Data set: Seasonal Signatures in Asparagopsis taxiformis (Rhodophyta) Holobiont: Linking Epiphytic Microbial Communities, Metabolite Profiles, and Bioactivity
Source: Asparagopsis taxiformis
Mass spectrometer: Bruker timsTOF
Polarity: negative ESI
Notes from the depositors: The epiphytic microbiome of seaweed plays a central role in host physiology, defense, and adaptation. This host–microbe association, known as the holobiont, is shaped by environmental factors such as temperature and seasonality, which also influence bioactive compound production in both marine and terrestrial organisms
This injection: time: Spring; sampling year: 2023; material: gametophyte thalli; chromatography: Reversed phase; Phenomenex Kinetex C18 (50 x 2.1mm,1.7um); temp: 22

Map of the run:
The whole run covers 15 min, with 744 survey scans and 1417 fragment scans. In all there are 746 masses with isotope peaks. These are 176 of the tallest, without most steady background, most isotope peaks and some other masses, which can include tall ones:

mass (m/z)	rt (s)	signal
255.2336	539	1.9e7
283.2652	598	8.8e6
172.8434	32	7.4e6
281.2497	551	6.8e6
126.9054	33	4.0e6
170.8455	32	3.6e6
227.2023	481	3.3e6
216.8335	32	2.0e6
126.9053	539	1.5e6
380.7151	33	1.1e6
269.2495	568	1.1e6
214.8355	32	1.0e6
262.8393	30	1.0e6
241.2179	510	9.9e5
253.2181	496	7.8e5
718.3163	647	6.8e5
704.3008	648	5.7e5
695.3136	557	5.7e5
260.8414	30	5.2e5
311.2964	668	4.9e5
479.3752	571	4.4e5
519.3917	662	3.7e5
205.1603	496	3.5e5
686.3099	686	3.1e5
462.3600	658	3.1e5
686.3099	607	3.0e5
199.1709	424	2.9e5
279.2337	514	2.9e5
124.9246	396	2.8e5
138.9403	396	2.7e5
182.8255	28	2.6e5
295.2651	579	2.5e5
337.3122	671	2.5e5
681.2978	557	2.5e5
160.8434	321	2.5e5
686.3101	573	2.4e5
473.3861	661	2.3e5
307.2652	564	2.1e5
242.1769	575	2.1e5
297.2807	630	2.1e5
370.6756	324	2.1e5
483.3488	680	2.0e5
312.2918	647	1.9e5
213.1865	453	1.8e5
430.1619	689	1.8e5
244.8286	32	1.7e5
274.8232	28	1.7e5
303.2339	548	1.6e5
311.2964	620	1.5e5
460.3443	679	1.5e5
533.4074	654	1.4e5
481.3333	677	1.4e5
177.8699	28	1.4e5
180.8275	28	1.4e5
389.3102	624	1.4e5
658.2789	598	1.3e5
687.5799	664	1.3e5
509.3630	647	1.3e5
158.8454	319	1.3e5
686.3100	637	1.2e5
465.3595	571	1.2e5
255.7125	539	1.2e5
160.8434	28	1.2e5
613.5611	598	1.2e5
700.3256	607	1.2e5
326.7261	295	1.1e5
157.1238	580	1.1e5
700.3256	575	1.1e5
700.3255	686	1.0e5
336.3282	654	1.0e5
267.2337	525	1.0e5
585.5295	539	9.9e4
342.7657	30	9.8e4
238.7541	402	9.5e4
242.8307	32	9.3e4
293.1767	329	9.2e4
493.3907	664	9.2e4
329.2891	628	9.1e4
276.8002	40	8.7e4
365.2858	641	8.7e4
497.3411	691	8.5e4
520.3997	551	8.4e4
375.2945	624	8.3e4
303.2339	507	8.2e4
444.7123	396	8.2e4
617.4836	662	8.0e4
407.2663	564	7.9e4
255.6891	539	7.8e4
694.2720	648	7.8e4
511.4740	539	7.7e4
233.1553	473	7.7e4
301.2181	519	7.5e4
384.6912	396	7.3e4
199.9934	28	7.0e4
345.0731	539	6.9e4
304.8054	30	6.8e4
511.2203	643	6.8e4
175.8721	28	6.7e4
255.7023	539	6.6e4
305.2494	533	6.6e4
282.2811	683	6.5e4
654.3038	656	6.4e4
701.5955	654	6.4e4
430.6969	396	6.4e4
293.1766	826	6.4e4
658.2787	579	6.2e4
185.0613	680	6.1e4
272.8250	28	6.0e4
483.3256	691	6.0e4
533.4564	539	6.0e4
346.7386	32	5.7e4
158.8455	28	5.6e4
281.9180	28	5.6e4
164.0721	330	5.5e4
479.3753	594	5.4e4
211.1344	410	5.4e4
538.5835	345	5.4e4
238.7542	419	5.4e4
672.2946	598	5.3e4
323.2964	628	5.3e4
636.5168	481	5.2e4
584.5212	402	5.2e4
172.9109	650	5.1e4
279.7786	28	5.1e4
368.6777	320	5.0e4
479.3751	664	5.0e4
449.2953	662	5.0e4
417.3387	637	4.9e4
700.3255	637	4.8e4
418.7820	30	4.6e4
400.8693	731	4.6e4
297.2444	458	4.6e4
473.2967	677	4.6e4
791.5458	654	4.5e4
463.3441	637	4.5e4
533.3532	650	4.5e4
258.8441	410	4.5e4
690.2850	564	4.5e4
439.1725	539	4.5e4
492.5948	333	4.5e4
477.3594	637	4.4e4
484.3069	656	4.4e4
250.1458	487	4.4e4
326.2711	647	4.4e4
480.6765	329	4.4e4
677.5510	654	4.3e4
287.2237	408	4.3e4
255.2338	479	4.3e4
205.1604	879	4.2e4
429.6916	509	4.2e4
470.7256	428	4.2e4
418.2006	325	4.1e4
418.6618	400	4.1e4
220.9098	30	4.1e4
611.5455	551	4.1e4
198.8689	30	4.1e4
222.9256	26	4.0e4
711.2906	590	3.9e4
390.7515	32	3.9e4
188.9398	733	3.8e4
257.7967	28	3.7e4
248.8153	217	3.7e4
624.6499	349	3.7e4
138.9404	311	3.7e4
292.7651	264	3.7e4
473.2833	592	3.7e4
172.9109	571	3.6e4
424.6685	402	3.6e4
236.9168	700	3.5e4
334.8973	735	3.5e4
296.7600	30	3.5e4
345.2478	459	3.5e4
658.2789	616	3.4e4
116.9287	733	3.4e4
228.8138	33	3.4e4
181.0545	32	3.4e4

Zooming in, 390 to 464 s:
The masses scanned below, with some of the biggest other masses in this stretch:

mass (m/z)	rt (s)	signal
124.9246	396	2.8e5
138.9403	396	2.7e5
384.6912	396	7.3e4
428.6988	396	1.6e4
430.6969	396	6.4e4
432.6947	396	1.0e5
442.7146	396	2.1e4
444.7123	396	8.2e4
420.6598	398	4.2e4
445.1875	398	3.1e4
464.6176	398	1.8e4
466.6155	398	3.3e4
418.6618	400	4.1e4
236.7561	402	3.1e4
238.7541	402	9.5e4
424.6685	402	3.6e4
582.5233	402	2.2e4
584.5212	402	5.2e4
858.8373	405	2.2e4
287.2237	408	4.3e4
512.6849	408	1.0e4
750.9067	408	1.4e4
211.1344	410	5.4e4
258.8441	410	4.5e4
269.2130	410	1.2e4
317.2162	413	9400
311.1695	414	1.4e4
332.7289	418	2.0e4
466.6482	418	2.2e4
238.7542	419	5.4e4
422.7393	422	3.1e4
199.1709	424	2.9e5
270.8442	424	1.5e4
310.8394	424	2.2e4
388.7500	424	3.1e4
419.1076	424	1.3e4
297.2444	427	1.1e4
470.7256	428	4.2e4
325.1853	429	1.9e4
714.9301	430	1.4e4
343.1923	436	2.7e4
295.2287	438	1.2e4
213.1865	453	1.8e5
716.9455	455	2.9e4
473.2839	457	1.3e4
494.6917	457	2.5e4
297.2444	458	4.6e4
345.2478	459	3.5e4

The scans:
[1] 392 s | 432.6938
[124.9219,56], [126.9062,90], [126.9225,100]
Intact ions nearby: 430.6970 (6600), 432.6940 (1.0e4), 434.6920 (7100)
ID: Likely inorganic or metal-containing ion. This scan alone may not settle the call.

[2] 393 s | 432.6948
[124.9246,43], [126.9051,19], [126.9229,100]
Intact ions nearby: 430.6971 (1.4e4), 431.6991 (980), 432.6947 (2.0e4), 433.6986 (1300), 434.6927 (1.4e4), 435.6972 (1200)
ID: Likely inorganic or metal-containing ion. This scan alone may not settle the call.

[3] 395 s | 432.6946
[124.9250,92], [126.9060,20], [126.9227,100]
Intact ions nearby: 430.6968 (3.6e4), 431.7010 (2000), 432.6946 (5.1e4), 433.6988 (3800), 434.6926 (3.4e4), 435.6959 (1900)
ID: Likely inorganic or metal-containing ion. This scan alone may not settle the call.

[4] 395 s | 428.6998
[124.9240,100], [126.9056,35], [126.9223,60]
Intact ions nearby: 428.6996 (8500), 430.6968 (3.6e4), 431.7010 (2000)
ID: Likely inorganic or metal-containing ion.

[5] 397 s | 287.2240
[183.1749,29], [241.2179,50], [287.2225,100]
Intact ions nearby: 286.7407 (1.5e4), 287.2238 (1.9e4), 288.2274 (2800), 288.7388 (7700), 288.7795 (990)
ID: Precursor loses CH2O2 to 241.2179. Fragments: 241.2179 C15H29O2-, 183.1749 C12H23O-. Ion formula probably C16H31O4-.

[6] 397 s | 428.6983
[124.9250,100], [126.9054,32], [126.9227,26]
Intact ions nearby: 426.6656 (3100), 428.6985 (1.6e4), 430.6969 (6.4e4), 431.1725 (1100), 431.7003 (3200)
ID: Likely inorganic or metal-containing ion.

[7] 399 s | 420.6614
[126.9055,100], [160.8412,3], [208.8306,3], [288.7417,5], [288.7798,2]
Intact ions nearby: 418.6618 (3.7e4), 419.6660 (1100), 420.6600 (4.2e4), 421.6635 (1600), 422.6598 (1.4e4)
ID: Likely inorganic or metal-containing ion.

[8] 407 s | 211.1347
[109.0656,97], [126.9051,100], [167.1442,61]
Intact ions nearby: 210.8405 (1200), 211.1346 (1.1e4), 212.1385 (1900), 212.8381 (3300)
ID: Precursor loses CO2 to 167.1442. Likely formula C12H20O3 ([M-H]-, ion C12H19O3-).
Possible structures for C12H20O3 [M-H]- (probability): Dihydrojasmonic Acid, CCCCCC1C(=O)CCC1CC(=O)O (16%); 2-[2-(2,2-dimethylpropyl)-3-oxocyclopentyl]acetic acid, CC(C)(C)CC1C(=O)CCC1CC(=O)O (3%); other (81%)

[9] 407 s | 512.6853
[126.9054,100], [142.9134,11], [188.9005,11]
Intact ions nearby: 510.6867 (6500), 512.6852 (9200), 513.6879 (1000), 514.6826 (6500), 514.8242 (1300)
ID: Likely inorganic or metal-containing ion. This scan alone may not settle the call.

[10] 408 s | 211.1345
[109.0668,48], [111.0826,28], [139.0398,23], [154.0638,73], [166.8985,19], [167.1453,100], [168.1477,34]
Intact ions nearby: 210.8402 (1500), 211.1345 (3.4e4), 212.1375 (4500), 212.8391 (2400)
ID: Precursor loses CO2 to 167.1453. Likely formula C12H20O3 ([M-H]-, ion C12H19O3-). This scan alone may not settle the call.

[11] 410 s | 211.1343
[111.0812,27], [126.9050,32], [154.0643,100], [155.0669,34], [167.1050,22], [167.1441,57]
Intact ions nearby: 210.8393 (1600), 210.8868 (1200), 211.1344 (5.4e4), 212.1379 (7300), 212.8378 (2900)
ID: Likely formula C12H20O3 ([M-H]-, ion C12H19O3-).
Possible structures for C12H20O3 [M-H]- (probability): 2-tert-butyl-5,5-dimethyl-4-oxohex-2-enoic acid, CC(C)(C)C(=O)C=C(C(=O)O)C(C)(C)C (6%); 3,3-bis(2-methylpropyl)oxolane-2,5-dione, CC(C)CC1(CC(C)C)CC(=O)OC1=O (6%); 3,5-ditert-butyl-5-hydroxyfuran-2-one, CC(C)(C)C1=CC(O)(C(C)(C)C)OC1=O (6%); 3,4-ditert-butyloxolane-2,5-dione, CC(C)(C)C1C(=O)OC(=O)C1C(C)(C)C (3%); other (79%)

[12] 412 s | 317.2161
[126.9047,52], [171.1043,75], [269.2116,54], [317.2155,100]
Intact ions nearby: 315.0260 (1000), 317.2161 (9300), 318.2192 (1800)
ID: Precursor loses CH4S to 269.2116. Ion formula C17H33O3S-; adduct and structure open. This scan alone may not settle the call.

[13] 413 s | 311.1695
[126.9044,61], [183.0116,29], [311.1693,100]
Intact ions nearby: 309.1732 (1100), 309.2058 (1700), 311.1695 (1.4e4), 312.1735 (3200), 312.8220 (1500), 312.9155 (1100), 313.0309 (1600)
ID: Ion formula C17H27O3S-; adduct and structure open. This scan alone may not settle the call.

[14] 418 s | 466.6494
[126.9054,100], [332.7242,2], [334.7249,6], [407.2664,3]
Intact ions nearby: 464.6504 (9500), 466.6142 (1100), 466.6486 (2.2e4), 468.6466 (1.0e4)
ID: Likely inorganic or metal-containing ion.

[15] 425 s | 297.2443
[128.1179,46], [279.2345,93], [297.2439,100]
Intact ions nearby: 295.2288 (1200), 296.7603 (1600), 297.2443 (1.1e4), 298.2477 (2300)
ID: Precursor loses H2O to 279.2345. Ion formula C18H33O3-; adduct and structure open. This scan alone may not settle the call.

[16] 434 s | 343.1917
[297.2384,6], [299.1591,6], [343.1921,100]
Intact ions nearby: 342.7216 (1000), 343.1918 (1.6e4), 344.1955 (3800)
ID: Ion formula probably C21H27O4-. This scan alone may not settle the call.

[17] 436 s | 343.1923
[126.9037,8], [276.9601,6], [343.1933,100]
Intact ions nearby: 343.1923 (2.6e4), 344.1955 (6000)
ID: Ion formula probably C21H27O4-. This scan alone may not settle the call.

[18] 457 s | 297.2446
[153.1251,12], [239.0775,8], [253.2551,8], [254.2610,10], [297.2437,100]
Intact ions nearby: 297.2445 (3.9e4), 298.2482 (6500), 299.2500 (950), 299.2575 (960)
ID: Precursor loses CO2 to 253.2551. Ion formula C18H33O3-; adduct and structure open. This scan alone may not settle the call.

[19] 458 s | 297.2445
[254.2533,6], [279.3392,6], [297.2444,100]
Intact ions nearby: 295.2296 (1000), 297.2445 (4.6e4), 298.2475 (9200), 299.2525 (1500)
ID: Ion formula C18H33O3-; adduct and structure open. This scan alone may not settle the call.

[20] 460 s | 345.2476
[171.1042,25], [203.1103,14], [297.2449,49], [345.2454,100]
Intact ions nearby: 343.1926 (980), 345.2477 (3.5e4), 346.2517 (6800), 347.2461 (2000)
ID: Precursor loses CH4S to 297.2449. Likely formula C19H38O3S ([M-H]-, ion C19H37O3S-).

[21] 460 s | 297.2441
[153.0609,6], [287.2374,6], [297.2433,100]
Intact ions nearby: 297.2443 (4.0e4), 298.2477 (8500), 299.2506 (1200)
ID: Ion formula C18H33O3-; adduct and structure open. This scan alone may not settle the call.

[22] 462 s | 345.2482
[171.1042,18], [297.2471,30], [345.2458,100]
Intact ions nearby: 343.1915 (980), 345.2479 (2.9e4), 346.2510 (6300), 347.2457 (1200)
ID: Ion formula probably C19H37O3S-. This scan alone may not settle the call.

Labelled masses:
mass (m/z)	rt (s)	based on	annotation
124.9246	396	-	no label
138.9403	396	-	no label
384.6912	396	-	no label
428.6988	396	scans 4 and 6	probably an inorganic or metal-containing ion
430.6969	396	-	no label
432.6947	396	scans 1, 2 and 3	probably an inorganic or metal-containing ion
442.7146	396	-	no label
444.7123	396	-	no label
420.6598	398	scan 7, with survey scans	probably an isotope peak of 418.6618
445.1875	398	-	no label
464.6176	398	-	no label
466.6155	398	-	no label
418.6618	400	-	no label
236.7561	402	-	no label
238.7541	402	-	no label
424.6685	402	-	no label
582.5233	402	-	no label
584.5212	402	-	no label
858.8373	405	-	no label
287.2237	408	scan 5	tentatively C16H31O4-
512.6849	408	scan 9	probably an inorganic or metal-containing ion
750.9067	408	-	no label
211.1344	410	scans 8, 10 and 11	probably C12H20O3 [M-H]-
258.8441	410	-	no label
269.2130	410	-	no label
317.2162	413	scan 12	probably C17H33O3S-
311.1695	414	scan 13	probably C17H27O3S-
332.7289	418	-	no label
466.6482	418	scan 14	probably an inorganic or metal-containing ion
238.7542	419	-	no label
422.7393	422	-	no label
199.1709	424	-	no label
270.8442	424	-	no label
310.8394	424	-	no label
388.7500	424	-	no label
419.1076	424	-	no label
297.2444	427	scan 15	probably C18H33O3-
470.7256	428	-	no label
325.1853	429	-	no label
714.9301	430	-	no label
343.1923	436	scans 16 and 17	tentatively C21H27O4-
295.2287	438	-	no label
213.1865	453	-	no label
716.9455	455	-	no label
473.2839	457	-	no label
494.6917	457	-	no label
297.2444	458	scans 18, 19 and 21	probably C18H33O3-
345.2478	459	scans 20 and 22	probably C19H38O3S [M-H]-